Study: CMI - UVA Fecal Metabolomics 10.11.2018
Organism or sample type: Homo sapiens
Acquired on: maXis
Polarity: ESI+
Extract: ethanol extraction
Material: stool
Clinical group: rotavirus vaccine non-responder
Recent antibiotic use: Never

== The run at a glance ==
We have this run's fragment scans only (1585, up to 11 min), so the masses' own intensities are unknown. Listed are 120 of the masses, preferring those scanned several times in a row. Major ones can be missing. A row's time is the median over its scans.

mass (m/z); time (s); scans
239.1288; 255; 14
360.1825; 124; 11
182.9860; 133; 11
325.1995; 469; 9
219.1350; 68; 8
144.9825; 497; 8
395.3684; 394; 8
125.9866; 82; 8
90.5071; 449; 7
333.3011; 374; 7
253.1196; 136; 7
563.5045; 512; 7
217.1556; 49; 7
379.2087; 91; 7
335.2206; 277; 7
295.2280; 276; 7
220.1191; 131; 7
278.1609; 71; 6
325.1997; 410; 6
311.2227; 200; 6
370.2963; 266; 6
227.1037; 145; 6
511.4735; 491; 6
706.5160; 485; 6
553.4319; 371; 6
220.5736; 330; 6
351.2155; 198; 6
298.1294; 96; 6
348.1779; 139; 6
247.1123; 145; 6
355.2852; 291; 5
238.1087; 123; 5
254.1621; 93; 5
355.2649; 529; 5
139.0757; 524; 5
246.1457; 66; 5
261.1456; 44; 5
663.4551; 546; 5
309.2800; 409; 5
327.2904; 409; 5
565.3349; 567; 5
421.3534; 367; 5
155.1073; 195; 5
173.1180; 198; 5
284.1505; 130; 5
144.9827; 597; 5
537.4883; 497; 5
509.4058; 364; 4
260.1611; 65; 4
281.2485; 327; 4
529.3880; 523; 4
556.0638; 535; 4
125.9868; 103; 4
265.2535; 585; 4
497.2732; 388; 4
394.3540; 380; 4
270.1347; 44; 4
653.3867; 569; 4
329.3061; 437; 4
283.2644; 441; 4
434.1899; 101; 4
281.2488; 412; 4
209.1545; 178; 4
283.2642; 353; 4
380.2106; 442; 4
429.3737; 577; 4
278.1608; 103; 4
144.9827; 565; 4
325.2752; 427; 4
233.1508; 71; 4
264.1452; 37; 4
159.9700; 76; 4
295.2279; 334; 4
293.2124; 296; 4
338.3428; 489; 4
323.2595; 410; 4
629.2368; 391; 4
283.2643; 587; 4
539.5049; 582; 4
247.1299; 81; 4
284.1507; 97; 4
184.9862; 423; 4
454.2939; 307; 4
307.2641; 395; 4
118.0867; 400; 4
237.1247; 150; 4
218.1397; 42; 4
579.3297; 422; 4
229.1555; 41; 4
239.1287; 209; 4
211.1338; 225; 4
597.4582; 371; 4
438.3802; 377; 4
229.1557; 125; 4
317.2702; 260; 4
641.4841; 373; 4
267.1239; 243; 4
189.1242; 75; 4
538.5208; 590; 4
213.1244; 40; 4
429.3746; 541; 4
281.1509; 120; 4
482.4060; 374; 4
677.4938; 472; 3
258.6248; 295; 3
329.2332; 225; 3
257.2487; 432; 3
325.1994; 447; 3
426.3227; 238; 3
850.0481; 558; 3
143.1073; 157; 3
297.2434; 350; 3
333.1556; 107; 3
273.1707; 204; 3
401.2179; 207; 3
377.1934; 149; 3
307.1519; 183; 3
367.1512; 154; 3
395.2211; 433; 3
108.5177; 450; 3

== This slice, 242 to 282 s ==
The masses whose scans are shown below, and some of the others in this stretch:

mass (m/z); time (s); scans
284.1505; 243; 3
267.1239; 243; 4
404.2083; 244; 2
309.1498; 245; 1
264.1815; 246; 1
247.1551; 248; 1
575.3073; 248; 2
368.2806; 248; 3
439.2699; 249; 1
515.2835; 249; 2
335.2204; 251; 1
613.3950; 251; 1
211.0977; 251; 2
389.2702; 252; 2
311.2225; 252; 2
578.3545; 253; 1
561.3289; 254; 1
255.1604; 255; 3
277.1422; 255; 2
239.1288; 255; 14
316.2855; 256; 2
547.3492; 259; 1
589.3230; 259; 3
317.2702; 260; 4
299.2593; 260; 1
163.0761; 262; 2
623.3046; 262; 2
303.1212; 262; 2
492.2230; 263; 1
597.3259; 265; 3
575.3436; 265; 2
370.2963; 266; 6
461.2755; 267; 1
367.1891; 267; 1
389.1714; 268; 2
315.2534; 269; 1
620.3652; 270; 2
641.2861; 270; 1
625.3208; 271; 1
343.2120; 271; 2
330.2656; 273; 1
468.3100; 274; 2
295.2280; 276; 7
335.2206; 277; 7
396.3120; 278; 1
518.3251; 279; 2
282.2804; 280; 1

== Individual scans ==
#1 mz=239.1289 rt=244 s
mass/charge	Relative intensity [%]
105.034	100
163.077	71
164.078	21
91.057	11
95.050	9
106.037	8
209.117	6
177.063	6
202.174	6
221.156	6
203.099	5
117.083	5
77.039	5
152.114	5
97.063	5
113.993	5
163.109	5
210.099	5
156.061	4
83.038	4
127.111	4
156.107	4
Composition C13H19O4+; not identified further. A better scan would help confirm this. Some main peaks are unassigned, so the spectrum may be mixed.

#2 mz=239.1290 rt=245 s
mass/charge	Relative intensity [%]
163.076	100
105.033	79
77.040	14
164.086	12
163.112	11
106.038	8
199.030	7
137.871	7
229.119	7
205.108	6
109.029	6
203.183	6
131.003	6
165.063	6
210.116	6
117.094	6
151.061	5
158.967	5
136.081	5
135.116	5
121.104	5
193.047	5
Ion C13H19O4+, likely [M+H]+ of C13H18O4; structure open. Class: Benzene and substituted derivatives.
Annotated peaks:
105.033 = C7H5O+ loss of C6H14O3
109.029 = C6H5O2+ loss of C7H14O2
163.076 = C10H11O2+ loss of C3H8O2
163.112 = C11H15O+ loss of C2H4O3

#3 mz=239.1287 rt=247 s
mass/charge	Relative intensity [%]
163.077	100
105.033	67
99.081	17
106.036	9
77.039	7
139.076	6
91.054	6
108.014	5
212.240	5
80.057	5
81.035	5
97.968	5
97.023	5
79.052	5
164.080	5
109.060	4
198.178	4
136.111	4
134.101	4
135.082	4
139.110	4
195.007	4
Ion C13H19O4+, likely [M+H]+ of C13H18O4; structure open. Some main peaks are unassigned, so the spectrum may be mixed.

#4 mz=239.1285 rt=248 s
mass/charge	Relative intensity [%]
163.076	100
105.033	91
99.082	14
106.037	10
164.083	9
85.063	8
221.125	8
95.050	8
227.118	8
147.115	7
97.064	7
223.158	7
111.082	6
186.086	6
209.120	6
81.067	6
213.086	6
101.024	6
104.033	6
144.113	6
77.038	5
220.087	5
Best ion formula, uncertain: C13H19O4+. Class: Benzene and substituted derivatives.
Annotated peaks:
77.038 = C6H5+ loss of C7H14O4
95.050 = C6H7O+ loss of C7H12O3
97.064 = C6H9O+ loss of C7H10O3
101.024 = C4H5O3+ loss of C9H14O
105.033 = C7H5O+ loss of C6H14O3
163.076 = C10H11O2+ loss of C3H8O2

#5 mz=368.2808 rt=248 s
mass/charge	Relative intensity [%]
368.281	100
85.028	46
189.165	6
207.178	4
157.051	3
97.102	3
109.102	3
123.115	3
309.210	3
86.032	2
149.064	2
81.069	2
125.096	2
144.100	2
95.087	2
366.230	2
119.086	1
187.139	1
Composition C21H38NO4+; not identified further. Class: Fatty Acyls.
Annotated peaks:
85.028 = C4H5O2+
97.102 = C7H13+
109.102 = C8H13+
125.096 = C8H13O+
157.051 = C7H9O4+
189.165 = C14H21+ loss of C7H17NO4
368.281 = precursor

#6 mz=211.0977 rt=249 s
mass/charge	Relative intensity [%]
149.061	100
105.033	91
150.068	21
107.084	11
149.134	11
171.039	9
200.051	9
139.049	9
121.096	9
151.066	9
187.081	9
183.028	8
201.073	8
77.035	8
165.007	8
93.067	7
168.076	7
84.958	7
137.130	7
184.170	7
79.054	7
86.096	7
Composition C11H15O4+; not identified further. A better scan would help confirm this.

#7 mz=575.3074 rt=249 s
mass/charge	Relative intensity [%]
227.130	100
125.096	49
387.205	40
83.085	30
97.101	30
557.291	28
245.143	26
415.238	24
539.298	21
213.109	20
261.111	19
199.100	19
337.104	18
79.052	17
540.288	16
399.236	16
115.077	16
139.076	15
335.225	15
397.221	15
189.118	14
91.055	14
Composition C28H47O12+; not identified further. A better scan would help confirm this.

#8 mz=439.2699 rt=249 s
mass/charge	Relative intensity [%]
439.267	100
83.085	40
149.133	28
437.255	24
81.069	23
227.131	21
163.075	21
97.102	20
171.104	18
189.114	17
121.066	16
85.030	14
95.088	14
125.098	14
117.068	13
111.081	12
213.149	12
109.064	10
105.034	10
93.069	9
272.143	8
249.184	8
Fragments with one fitting formula: 149.133 C11H17+, 111.081 C7H11O+.

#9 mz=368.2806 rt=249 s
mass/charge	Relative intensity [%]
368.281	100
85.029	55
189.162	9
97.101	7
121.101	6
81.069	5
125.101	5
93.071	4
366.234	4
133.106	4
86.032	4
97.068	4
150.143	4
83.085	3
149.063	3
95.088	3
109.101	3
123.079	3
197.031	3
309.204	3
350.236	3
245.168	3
Composition C21H38NO4+; not identified further. Class: Fatty Acyls.
Annotated peaks:
83.085 = C6H11+
85.029 = C4H5O2+
93.071 = C7H9+
97.101 = C7H13+
109.101 = C8H13+
121.101 = C9H13+
368.281 = precursor

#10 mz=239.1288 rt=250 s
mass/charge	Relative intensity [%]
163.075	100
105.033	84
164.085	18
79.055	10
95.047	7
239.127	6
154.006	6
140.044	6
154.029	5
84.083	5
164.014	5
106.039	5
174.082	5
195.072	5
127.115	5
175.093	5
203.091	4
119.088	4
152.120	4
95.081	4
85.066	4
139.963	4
Ion C13H19O4+, likely [M+H]+ of C13H18O4; structure open. Class: Benzene and substituted derivatives. A better scan would help confirm this.
Annotated peaks:
79.055 = C6H7+ loss of C7H12O4
105.033 = C7H5O+ loss of C6H14O3
163.075 = C10H11O2+ loss of C3H8O2
239.127 = precursor

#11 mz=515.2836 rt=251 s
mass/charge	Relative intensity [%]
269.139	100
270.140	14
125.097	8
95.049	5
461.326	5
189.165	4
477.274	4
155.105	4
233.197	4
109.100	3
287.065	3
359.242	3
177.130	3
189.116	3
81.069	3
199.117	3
Best ion formula, uncertain: C24H44NaO10+.
Annotated peaks:
95.049 = C6H7O+
125.097 = C8H13O+
155.105 = C7H16NaO2+
189.165 = C14H21+
269.139 = C14H21O5+

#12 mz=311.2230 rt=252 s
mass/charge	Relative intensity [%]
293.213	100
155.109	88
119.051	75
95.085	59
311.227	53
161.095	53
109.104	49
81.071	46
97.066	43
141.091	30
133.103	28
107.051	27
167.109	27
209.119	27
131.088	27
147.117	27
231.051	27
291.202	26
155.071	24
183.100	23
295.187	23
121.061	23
Fragments with one fitting formula: 155.071 C8H11O3+, 147.117 C11H15+, 141.091 C8H13O2+, 95.085 C7H11+, 81.071 C6H9+.

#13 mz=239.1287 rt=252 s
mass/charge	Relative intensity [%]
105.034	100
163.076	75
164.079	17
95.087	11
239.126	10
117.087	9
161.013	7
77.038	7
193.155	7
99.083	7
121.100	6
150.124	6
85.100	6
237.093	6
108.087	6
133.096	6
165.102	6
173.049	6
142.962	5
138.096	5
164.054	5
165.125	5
Ion C13H19O4+, likely [M+H]+ of C13H18O4; structure open. Class: Benzene and substituted derivatives.
Chance of each structure for C13H18O4 [M+H]+:
1-(2-hydroxypropoxy)propan-2-yl benzoate, CC(O)COCC(C)OC(=O)c1ccccc1, p=15%
1-(1-hydroxypropan-2-yloxy)propan-2-yl benzoate, CC(CO)OCC(C)OC(=O)c1ccccc1, p=3%
not listed, p=82%
Annotated peaks:
105.034 = C7H5O+ loss of C6H14O3
163.076 = C10H11O2+ loss of C3H8O2
239.126 = precursor

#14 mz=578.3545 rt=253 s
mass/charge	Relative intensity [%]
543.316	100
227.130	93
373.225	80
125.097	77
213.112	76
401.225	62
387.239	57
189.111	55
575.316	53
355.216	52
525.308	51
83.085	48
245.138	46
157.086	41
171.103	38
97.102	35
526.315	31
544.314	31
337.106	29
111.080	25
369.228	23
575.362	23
Composition C28H52NO11+; not identified further.
Annotated peaks:
83.085 = C6H11+
97.102 = C7H13+
125.097 = C8H13O+
157.086 = C8H13O3+
171.103 = C9H15O3+
213.112 = C11H17O4+
227.130 = C15H17NO+•
369.228 = C20H33O6+
373.225 = C19H33O7+
387.239 = C20H35O7+ loss of C8H17NO4
525.308 = C28H45O9+ loss of 2 H2O + NH3
526.315 = C28H46O9+•
543.316 = C28H47O10+ loss of H2O + NH3
544.314 = C27H46NO10+

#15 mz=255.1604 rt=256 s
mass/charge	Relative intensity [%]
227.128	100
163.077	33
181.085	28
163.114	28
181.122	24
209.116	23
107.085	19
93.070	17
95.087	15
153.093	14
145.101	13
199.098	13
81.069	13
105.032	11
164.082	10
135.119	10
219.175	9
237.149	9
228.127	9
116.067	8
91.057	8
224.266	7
Composition C14H23O4+; not identified further.
Chance of each structure for C14H22O4 [M+H]+:
CCOC(=O)CC1(C)CCC2C1C(=O)OC2(C)C, p=14%
diethyl 3-methylbicyclo[2.2.1]heptane-2,2-dicarboxylate, CCOC(=O)C1(C(=O)OCC)C2CCC(C2)C1C, p=6%
diethyl 5-ethenyl-2,5-dimethylhex-2-enedioate, C=CC(C)(CC=C(C)C(=O)OCC)C(=O)OCC, p=4%
not listed, p=76%
Annotated peaks:
81.069 = C6H9+ loss of C8H14O4
93.070 = C7H9+ loss of C7H14O4
95.087 = C7H11+ loss of C7H12O4
107.085 = C8H11+ loss of C6H12O4
145.101 = C11H13+
181.122 = C11H17O2+ loss of C3H6O2
199.098 = C10H15O4+ loss of C4H8
227.128 = C12H19O4+ loss of C2H4
237.149 = C14H21O3+ loss of H2O

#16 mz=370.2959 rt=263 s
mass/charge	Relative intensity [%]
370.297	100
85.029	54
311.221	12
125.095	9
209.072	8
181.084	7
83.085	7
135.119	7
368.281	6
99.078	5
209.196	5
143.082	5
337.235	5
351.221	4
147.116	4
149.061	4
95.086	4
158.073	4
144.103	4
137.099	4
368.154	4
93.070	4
acylcarnitine; CAR 14:1; C21H39NO4; [M+H]+. The chain is known only by its carbons and double bonds.
Annotated peaks:
83.085 = C6H11+
85.029 = C4H5O2+
93.070 = C7H9+
95.086 = C7H11+
144.103 = C7H14NO2+
147.116 = C11H15+
149.061 = C9H9O2+
370.297 = precursor

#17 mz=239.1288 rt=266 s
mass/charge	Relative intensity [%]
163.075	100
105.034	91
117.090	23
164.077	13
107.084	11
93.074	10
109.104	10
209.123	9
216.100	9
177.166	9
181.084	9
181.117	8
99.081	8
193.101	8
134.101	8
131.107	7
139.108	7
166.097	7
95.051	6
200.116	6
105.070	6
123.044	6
Ion C13H19O4+, likely [M+H]+ of C13H18O4; structure open. Class: Benzene and substituted derivatives.
Chance of each structure for C13H18O4 [M+H]+:
1-(2-hydroxypropoxy)propan-2-yl benzoate, CC(O)COCC(C)OC(=O)c1ccccc1, p=38%
1-(1-hydroxypropan-2-yloxy)propan-2-yl benzoate, CC(CO)OCC(C)OC(=O)c1ccccc1, p=10%
not listed, p=52%
Annotated peaks:
99.081 = C6H11O+ loss of C7H8O3
105.034 = C7H5O+ loss of C6H14O3
105.070 = C8H9+ loss of C5H10O4
117.090 = C6H13O2+ loss of C7H6O2
123.044 = C7H7O2+ loss of C6H12O2
131.107 = C7H15O2+ loss of C6H4O2
163.075 = C10H11O2+ loss of C3H8O2

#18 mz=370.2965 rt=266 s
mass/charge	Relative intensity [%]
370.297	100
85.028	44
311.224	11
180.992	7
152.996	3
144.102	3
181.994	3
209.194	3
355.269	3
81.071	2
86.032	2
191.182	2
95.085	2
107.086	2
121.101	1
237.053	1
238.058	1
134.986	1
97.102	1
Lipid: CAR 14:1 (C21H39NO4, [M+H]+).
Annotated peaks:
81.071 = C6H9+
85.028 = C4H5O2+
144.102 = C7H14NO2+
370.297 = precursor

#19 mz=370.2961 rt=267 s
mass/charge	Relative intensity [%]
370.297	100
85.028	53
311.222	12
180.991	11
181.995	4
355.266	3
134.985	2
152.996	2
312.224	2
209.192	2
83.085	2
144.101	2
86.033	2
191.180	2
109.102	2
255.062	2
CAR 14:1, C21H39NO4, [M+H]+; acylcarnitine by its class-specific fragments.
Annotated peaks:
85.028 = C4H5O2+
311.222 = C18H31O4+ loss of C3H9N
370.297 = precursor

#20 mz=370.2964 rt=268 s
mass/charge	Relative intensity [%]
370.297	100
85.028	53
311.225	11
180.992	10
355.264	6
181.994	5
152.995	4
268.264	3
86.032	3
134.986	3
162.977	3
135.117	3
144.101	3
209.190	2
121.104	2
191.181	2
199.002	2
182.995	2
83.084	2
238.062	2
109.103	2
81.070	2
CAR 14:1, C21H39NO4, [M+H]+; acylcarnitine by its class-specific fragments. The chain is known only by its carbons and double bonds.
Annotated peaks:
85.028 = C4H5O2+
135.117 = C10H15+
144.101 = C7H14NO2+
209.190 = C14H25O+ loss of C7H15NO3
268.264 = C17H34NO+ loss of C4H6O3
370.297 = precursor

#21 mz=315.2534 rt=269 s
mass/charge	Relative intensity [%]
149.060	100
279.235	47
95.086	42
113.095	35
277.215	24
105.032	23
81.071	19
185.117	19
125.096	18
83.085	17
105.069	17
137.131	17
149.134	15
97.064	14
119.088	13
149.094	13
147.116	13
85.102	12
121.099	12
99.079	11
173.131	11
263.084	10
Ion C18H35O4+, likely [M+H]+ of C18H34O4; structure open.

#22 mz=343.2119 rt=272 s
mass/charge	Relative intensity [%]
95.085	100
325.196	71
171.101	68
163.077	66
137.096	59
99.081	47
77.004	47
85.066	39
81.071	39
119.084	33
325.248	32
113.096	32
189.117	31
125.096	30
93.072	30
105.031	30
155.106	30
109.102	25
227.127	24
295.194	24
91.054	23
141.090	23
Best ion formula, uncertain: C18H31O6+.

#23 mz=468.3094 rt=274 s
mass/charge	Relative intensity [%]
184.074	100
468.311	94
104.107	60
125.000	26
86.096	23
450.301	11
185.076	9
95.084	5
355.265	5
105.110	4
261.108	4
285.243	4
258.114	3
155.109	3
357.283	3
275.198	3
[M+H]+ of LPC 14:0, C22H46NO7P (rule-based lipid annotation).
Annotated peaks:
86.096 = C5H12N+
104.107 = C5H14NO+
125.000 = C2H6O4P+
184.074 = C5H15NO4P+
450.301 = C22H45NO6P+ loss of H2O
468.311 = precursor

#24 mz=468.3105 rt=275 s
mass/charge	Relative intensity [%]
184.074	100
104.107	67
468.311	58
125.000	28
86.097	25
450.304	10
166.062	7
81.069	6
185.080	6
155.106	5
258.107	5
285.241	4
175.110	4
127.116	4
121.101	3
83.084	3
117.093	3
LPC 14:0, C22H46NO7P, [M+H]+; lysophosphatidylcholine by its class-specific fragments. Branching and the place of the chain on the backbone are not determined.
Annotated peaks:
86.097 = C5H12N+
104.107 = C5H14NO+
125.000 = C2H6O4P+
166.062 = C5H13NO3P+
184.074 = C5H15NO4P+
468.311 = precursor

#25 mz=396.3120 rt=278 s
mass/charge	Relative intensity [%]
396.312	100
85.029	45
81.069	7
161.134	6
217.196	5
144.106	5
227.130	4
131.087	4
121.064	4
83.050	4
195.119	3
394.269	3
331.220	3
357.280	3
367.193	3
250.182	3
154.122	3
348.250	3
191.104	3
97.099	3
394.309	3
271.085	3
Composition C23H42NO4+; not identified further. Class: Fatty Acyls.
Annotated peaks:
83.050 = C5H7O+
85.029 = C4H5O2+
121.064 = C8H9O+
154.122 = C9H16NO+
161.134 = C12H17+
217.196 = C16H25+ loss of C7H17NO4
250.182 = C15H24NO2+ loss of C8H18O2

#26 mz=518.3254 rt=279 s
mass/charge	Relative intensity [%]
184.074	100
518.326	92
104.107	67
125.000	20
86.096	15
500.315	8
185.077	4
Level 3: LPC 18:3 | C26H48NO7P | [M+H]+.
Annotated peaks:
86.096 = C5H12N+
104.107 = C5H14NO+
125.000 = C2H6O4P+
184.074 = C5H15NO4P+
500.315 = C26H47NO6P+ loss of H2O
518.326 = precursor

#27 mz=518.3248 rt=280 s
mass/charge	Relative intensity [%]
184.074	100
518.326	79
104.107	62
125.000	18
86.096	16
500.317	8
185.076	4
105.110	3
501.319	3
[M+H]+ of LPC 18:3, C26H48NO7P (rule-based lipid annotation). The chain is known only by its carbons and double bonds.
Annotated peaks:
86.096 = C5H12N+
104.107 = C5H14NO+
125.000 = C2H6O4P+
184.074 = C5H15NO4P+
500.317 = C26H47NO6P+ loss of H2O
518.326 = precursor

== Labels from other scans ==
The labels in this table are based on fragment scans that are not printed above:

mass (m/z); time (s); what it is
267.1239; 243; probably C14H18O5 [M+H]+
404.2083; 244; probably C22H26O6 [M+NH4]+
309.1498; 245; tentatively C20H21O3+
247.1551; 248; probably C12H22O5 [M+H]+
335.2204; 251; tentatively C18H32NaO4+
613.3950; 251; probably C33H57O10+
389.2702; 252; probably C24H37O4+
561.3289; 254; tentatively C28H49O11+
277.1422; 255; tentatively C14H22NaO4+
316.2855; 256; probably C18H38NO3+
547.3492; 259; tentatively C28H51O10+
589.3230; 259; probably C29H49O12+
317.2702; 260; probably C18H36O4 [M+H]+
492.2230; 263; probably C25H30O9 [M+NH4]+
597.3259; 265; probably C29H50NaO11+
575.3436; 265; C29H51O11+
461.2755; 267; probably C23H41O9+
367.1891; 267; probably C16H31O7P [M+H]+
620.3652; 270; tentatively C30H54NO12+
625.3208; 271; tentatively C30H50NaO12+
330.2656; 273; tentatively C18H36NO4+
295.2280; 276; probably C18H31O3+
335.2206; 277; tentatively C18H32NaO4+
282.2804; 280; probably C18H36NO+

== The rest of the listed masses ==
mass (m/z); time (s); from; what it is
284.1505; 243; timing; probably [M+NH4]+ of the molecule that gives 267.1239 (C14H18O5)
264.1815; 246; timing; probably [M+NH4]+ of the molecule that gives 247.1551 (C12H22O5)
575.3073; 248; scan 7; probably C28H47O12+
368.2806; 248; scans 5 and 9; C21H38NO4+
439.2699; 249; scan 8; unknown
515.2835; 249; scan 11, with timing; probably [2M+Na]+ of the molecule that gives 247.1551 (C12H22O5)
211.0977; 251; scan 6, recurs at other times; probably C11H15O4+ (perhaps background, or a peak's tail)
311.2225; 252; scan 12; unknown
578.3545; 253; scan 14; C28H52NO11+
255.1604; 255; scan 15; C14H23O4+
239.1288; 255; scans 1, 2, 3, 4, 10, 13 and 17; probably C13H18O4 [M+H]+
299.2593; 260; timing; probably [M+H-H2O]+ of the molecule that gives 317.2702 (C18H36O4)
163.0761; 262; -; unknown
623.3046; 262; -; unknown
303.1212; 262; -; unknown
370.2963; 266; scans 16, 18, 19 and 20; CAR 14:1, C21H39NO4 [M+H]+
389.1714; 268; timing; probably [M+Na]+ of the molecule that gives 367.1891 (C16H31O7P)
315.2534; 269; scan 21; probably C18H34O4 [M+H]+
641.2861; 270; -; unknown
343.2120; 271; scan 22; tentatively C18H31O6+
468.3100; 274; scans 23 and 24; LPC 14:0, C22H46NO7P [M+H]+
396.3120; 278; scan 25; C23H42NO4+
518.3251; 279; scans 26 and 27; LPC 18:3, C26H48NO7P [M+H]+

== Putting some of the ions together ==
- At 243 s, 2 masses probably come from one molecule, C14H18O5: 267.1239 [M+H]+ and 284.1505 [M+NH4]+.
- At 248 s, 3 masses probably come from one molecule, C12H22O5: 247.1551 [M+H]+, 264.1815 [M+NH4]+ and 515.2835 [2M+Na]+.
- At 260 s, 2 masses probably come from one molecule, C18H36O4: 317.2702 [M+H]+ and 299.2593 [M+H-H2O]+.
- At 267 s, 2 masses probably come from one molecule, C16H31O7P: 367.1891 [M+H]+ and 389.1714 [M+Na]+.